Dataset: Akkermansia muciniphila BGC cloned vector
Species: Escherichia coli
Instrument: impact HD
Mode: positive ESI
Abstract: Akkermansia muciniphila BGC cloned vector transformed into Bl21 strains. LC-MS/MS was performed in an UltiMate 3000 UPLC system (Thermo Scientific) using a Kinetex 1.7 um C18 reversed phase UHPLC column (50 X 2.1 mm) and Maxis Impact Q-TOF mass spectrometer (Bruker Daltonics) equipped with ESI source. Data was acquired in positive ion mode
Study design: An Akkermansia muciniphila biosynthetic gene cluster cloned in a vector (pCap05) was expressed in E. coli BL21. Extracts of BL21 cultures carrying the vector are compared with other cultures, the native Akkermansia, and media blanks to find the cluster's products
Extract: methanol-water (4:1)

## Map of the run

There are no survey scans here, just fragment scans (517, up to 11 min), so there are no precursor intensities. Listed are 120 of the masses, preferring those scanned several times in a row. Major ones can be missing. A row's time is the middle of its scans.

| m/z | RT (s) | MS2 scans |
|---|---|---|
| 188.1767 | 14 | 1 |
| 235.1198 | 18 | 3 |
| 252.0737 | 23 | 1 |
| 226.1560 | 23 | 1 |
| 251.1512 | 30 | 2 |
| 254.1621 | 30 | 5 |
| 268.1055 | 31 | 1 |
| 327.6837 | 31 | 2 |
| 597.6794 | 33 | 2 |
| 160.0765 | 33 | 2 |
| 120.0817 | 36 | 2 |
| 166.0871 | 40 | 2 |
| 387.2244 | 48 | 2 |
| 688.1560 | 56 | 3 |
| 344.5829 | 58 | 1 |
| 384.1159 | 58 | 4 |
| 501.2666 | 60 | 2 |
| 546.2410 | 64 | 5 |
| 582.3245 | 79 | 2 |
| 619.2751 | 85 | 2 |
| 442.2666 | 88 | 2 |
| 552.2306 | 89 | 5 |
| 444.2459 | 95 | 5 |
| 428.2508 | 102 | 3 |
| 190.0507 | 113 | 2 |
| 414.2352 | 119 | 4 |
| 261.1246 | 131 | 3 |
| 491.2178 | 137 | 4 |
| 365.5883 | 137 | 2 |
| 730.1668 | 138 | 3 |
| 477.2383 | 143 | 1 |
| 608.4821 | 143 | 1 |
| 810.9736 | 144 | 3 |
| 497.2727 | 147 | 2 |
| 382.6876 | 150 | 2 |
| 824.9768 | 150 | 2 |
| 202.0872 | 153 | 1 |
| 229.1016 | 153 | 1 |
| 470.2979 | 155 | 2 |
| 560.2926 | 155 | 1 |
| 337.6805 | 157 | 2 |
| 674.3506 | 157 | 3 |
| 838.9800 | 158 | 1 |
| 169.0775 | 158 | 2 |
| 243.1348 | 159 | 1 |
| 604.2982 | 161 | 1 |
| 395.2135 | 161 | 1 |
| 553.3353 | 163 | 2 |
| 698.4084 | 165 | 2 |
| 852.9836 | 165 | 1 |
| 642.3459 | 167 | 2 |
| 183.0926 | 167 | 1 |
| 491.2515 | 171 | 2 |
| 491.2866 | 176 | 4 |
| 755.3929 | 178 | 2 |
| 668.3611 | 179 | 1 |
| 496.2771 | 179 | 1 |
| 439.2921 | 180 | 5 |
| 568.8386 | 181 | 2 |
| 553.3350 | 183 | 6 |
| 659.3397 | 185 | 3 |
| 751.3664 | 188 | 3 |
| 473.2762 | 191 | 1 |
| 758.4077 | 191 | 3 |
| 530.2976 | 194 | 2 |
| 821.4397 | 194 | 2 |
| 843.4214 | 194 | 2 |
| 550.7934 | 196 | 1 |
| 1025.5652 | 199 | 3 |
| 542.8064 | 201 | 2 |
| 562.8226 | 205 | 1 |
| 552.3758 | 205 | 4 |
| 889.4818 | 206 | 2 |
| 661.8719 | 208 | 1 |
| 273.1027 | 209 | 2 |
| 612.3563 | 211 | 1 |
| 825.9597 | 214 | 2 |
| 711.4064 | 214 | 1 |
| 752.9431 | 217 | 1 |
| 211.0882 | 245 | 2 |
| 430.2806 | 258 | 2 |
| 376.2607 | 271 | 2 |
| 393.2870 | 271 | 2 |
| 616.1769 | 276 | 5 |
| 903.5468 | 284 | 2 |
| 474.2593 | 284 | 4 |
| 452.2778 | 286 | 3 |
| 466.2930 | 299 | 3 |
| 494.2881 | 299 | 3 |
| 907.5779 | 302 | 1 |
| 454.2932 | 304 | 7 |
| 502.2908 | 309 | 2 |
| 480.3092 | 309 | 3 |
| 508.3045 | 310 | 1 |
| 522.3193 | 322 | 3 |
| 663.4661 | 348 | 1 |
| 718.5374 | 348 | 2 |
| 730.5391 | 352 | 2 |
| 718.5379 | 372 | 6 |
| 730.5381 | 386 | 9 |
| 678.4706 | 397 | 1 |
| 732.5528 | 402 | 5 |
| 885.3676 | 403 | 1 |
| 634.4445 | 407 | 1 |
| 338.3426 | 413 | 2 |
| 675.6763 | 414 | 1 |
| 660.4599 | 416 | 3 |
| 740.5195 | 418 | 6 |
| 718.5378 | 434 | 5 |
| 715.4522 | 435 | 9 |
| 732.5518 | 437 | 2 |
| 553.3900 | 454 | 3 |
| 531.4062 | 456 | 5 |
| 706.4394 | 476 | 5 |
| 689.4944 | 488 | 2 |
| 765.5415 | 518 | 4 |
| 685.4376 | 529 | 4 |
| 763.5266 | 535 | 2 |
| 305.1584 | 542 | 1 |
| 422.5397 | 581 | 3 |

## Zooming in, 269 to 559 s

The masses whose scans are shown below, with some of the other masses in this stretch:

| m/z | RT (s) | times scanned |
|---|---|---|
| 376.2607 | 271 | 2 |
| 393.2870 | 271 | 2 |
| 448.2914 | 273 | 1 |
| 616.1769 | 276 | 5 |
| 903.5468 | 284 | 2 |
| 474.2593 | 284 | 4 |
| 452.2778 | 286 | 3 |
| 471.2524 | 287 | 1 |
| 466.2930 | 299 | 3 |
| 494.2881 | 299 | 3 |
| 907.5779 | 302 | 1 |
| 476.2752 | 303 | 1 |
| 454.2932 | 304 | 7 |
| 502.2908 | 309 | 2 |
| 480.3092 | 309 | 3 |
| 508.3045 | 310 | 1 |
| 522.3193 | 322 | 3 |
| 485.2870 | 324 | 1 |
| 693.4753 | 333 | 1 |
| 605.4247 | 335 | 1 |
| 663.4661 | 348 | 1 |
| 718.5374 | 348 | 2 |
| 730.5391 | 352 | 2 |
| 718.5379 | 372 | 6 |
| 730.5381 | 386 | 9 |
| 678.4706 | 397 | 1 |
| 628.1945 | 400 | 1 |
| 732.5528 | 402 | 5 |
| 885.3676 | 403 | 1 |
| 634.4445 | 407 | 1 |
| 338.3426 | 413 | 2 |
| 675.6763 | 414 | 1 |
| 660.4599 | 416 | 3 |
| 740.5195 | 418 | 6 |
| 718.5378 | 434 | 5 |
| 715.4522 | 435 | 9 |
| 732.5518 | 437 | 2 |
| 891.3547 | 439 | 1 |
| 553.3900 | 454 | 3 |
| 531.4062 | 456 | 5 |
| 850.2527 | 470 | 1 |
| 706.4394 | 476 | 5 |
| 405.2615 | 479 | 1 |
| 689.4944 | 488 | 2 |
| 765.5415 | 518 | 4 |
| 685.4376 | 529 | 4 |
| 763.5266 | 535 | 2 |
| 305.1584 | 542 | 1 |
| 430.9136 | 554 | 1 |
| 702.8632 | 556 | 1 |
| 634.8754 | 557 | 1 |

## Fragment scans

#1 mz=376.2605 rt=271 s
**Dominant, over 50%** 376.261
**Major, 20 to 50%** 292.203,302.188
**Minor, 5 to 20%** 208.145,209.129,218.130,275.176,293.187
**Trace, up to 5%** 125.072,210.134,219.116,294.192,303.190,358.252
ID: Neutral losses: H2O to 358.252. Assigned product ions: 302.188 C17H24N3O2+, 293.187 C16H25N2O3+, 292.203 C16H26N3O2+, 275.176 C16H23N2O2+, 218.130 C12H16N3O+, 209.129 C11H17N2O2+. Likely CC(C)(C)C(=O)Nc1cc(NC(=O)C(C)(C)C)cc(NC(=O)C(C)(C)C)c1 (C21H33N3O3, [M+H]+). Likely class: Benzene and substituted derivatives.
Ranked candidates for C21H33N3O3 [M+H]+: CC(C)(C)C(=O)Nc1cc(NC(=O)C(C)(C)C)cc(NC(=O)C(C)(C)C)c1 (0.71) | something else (0.29)

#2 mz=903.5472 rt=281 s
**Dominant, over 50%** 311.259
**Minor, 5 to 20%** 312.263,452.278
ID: Best ion formula, uncertain: C42H85N2O14P2+.

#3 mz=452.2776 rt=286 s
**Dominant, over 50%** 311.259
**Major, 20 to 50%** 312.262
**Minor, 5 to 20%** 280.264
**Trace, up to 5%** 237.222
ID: lysophosphatidylethanolamine; LPE 16:1; C21H42NO7P; [M+H]+. The chain is known only by its carbons and double bonds.

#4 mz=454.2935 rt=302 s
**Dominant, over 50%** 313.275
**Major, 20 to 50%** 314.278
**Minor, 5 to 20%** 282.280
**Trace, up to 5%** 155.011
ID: lysophosphatidylethanolamine; LPE 16:0; C21H44NO7P; [M+H]+.

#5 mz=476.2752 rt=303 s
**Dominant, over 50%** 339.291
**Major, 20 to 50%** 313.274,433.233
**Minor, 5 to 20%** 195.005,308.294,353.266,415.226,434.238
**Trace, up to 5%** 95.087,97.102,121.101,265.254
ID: Elutes with scan 4, and together they fit one molecule, C21H44NO7P, as [M+H]+ there and [M+Na]+ here. The ion is then C21H44NNaO7P+.

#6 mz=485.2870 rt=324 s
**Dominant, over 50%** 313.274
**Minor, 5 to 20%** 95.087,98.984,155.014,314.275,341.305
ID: Probably LPG 16:0, C22H45O9P, as [M+H]+.

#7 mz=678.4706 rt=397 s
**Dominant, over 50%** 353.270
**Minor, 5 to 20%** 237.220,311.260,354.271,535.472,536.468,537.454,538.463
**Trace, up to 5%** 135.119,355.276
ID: Neutral losses: C2H8NO4P to 537.454. Best ion formula, uncertain: C35H69NO9P+. A better scan would help confirm this.

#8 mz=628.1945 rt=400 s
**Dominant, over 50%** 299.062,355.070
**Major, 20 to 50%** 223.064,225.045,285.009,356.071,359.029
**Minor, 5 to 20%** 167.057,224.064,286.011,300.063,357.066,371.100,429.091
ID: Reads as siloxane background ion.

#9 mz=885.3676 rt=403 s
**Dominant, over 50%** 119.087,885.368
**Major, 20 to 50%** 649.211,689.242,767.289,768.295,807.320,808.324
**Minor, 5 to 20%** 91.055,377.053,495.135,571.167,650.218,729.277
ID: Neutral losses: C6H6 to 807.320. [M+H]+ of C53H58O8P2; best candidate, uncertain: CC(C)(c1ccccc1)c1ccc(OP2(=O)OCC3(CO2)COP(=O)(Oc2ccc(C(C)(C)c4ccccc4)cc2C(C)(C)c2ccccc2)OC3)c(C(C)(C)c2ccccc2)c1.
Ranked candidates for C53H58O8P2 [M+H]+: CC(C)(c1ccccc1)c1ccc(OP2(=O)OCC3(CO2)COP(=O)(Oc2ccc(C(C)(C)c4ccccc4)cc2C(C)(C)c2ccccc2)OC3)c(C(C)(C)c2ccccc2)c1 (0.55) | something else (0.45)

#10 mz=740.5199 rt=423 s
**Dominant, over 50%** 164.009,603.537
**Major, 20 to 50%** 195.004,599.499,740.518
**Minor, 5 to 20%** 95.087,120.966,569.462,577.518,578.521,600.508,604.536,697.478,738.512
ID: Neutral losses: C2H8NO4P to 599.499. Tentatively the lipid PE 34:1 (C39H76NO8P, [M+Na]+).

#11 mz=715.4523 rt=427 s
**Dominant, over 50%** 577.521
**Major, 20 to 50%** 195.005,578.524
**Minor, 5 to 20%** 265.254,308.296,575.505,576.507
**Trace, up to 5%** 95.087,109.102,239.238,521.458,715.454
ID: Best ion formula, uncertain: C36H69NaO10P+. Some main peaks are unassigned, so the spectrum may be mixed.

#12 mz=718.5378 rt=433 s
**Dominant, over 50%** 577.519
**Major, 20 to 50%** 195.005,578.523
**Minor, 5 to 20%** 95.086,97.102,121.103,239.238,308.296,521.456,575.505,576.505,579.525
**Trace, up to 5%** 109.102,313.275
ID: Fragments are those of a phosphatidylethanolamine. Mass fits PE 34:1, C39H76NO8P, as [M+H]+. Sum composition; the individual chains are not resolved.

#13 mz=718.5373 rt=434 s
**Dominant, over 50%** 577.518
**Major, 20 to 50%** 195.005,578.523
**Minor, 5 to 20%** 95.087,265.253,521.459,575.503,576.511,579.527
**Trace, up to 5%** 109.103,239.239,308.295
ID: phosphatidylethanolamine; PE 34:1; C39H76NO8P; [M+H]+. Only the total of carbons and double bonds is known.

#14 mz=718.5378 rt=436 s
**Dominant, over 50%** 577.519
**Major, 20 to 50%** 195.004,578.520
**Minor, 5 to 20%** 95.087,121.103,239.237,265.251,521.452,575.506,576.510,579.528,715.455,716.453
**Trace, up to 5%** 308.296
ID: Peaks explained: 576.510 C33H71NO4P+, 575.506 C37H67O4+, 265.251 C18H33O+, 239.237 C16H31O+, 121.103 C9H13+, 95.087 C7H11+. Level 3: PE 34:1 | C39H76NO8P | [M+H]+.

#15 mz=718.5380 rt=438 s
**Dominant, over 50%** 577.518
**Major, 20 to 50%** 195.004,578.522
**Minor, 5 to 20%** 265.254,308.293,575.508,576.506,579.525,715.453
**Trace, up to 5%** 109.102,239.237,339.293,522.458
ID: Fragments: 576.506 C36H66NO4+, 575.508 C37H67O4+, 265.254 C18H33O+. Lipid: PE 34:1 (C39H76NO8P, [M+H]+).

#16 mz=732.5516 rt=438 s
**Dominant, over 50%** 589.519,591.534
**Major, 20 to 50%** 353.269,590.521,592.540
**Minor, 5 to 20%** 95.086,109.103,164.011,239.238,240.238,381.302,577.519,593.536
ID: Fragments are those of a phosphatidylethanolamine. Mass fits PE 35:1, C40H78NO8P, as [M+H]+. Only the total of carbons and double bonds is known.

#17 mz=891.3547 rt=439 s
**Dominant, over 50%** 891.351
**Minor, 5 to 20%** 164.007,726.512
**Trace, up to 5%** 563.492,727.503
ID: Best ion formula, uncertain: C53H58NaO7P2+. Another ion of the same compound would help confirm this.

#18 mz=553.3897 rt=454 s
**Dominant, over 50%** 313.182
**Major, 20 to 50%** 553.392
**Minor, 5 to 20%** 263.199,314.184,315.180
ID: Fragments: 313.182 C15H30NaO3S+, 263.199 C15H28NaO2+. C30H58NaO5S+; most likely C30H58O5S as [M+Na]+. No structure assigned.
Ranked candidates for C30H58O5S [M+Na]+: Didodecyl 3,3'-sulphinylbispropionate, CCCCCCCCCCCCOC(=O)CC[S+]([O-])CCC(=O)OCCCCCCCCCCCC (0.37) | something else (0.63)

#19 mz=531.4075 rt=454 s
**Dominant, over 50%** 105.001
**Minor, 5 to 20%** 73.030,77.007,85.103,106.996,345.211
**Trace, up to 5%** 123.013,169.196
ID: Elutes with scan 18, and together they fit one molecule, C30H58O5S, as [M+Na]+ there and [M+H]+ here. That would make the ion C30H59O5S+.
Ranked candidates for C30H58O5S [M+H]+: Didodecyl 3,3'-sulphinylbispropionate, CCCCCCCCCCCCOC(=O)CC[S+]([O-])CCC(=O)OCCCCCCCCCCCC (0.44) | CCCCCCCCCCCCOC(=O)CCSCCC(=O)OCCCCCCC(O)CCCCC (0.04) | CCCCCCCCCCCCOC(=O)CCSCC(O)C(=O)OCCCCCCCCCCCC (0.03) | CCCCCCCCCCCCOC(=O)CCSCCC(=O)OCCCCCCCCCCCCO (in silico) (0.03) | something else (0.46)

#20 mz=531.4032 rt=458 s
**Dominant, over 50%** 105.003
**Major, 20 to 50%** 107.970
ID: Elutes with scan 18, and the two masses fit one molecule, C30H58O5S, as [M+Na]+ there and [M+H]+ here. The ion is then C30H59O5S+.

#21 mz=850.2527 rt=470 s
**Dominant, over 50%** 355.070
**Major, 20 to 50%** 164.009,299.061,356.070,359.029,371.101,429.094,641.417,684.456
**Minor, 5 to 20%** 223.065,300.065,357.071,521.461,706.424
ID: Reads as siloxane background ion. A better scan would help confirm this.

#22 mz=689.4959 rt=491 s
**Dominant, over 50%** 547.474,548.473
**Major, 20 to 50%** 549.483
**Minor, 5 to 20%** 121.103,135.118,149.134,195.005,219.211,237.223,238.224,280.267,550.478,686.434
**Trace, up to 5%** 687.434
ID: By mass alone: 149.134 C11H17+, 135.118 C10H15+, 121.103 C9H13+. No confident formula. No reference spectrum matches.

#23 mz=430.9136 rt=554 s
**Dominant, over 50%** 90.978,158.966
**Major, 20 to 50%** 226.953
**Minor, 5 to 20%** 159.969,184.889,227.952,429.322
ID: Reads as salt cluster ion.

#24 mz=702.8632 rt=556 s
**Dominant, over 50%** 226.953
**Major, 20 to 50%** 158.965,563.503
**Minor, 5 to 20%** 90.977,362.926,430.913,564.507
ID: Reads as salt cluster ion. A better scan would help confirm this.

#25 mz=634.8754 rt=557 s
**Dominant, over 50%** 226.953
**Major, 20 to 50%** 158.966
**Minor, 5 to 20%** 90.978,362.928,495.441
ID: Reads as salt cluster ion.

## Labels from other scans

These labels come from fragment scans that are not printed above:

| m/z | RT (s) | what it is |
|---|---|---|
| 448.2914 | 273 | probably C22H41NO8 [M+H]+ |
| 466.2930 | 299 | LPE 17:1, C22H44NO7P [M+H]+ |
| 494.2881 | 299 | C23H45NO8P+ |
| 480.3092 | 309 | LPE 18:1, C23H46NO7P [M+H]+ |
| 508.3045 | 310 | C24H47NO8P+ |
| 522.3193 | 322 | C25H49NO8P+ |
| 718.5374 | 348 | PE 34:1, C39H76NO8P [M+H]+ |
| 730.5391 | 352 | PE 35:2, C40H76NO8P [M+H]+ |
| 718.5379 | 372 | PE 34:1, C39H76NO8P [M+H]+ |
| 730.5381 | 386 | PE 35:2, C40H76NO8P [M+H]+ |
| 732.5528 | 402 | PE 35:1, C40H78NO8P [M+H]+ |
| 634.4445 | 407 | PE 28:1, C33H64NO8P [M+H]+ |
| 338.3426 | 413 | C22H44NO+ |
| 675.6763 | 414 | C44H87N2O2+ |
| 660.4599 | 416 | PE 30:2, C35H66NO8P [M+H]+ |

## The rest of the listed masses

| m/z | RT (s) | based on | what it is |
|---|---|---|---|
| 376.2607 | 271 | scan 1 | likely CC(C)(C)C(=O)Nc1cc(NC(=O)C(C)(C)C)cc(NC(=O)C(C)(C)C)c1, C21H33N3O3 [M+H]+, usually a lab contaminant |
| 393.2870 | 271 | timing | probably [M+NH4]+ of the molecule that gives 376.2607 (C21H33N3O3), usually a lab contaminant |
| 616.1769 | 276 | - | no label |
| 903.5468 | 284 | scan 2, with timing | probably [2M+H]+ of the molecule that gives 452.2778 (LPE 16:1) |
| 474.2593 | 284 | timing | probably [M+Na]+ of the molecule that gives 452.2778 (LPE 16:1) |
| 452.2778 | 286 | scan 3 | LPE 16:1, C21H42NO7P [M+H]+ |
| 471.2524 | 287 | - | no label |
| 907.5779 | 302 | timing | probably [2M+H]+ of the molecule that gives 454.2932 (LPE 16:0) |
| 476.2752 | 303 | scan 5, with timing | probably [M+Na]+ of the molecule that gives 454.2932 (LPE 16:0) |
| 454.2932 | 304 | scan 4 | LPE 16:0, C21H44NO7P [M+H]+ |
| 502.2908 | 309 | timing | probably [M+Na]+ of the molecule that gives 480.3092 (LPE 18:1) |
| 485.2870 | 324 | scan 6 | likely LPG 16:0, C22H45O9P [M+H]+ |
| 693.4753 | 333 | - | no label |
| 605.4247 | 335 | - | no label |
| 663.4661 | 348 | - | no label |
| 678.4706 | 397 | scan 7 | tentatively C35H69NO9P+ |
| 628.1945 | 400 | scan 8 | probably a siloxane background ion |
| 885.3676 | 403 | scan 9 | tentatively CC(C)(c1ccccc1)c1ccc(OP2(=O)OCC3(CO2)COP(=O)(Oc2ccc(C(C)(C)c4ccccc4)cc2C(C)(C)c2ccccc2)OC3)c(C(C)(C)c2ccccc2)c1, C53H58O8P2 [M+H]+, usually a lab contaminant |
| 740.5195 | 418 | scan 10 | tentatively PE 34:1, C39H76NO8P [M+Na]+ |
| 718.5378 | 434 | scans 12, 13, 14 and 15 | PE 34:1, C39H76NO8P [M+H]+ |
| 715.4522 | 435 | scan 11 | tentatively C36H69NaO10P+ (the spectrum may be mixed) |
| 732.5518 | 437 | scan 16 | PE 35:1, C40H78NO8P [M+H]+ |
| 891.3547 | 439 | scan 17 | tentatively C53H58NaO7P2+ |
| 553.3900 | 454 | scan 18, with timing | probably [M+Na]+ of the molecule that gives 531.4062 (C30H58O5S) |
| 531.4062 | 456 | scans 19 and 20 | probably C30H58O5S [M+H]+ |
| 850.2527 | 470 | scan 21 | probably a siloxane background ion |
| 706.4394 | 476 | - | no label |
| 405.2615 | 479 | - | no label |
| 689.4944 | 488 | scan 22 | no label |
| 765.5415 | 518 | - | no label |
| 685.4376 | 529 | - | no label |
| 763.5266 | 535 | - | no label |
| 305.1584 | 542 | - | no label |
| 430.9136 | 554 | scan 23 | probably a salt cluster ion |
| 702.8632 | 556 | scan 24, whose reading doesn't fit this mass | no label |
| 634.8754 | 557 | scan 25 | probably a salt cluster ion |

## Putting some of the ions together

- At 271 s, 2 masses probably come from one molecule, likely CC(C)(C)C(=O)Nc1cc(NC(=O)C(C)(C)C)cc(NC(=O)C(C)(C)C)c1 (C21H33N3O3), usually a lab contaminant: 376.2607 [M+H]+ and 393.2870 [M+NH4]+.
- At 286 s, 3 masses probably come from one molecule, LPE 16:1 (C21H42NO7P): 452.2778 [M+H]+, 474.2593 [M+Na]+ and 903.5468 [2M+H]+.
- At 304 s, 3 masses probably come from one molecule, LPE 16:0 (C21H44NO7P): 454.2932 [M+H]+, 476.2752 [M+Na]+ and 907.5779 [2M+H]+.
- At 309 s, 2 masses probably come from one molecule, LPE 18:1 (C23H46NO7P): 480.3092 [M+H]+ and 502.2908 [M+Na]+.
- At 456 s, 2 masses probably come from one molecule, C30H58O5S: 531.4062 [M+H]+ and 553.3900 [M+Na]+.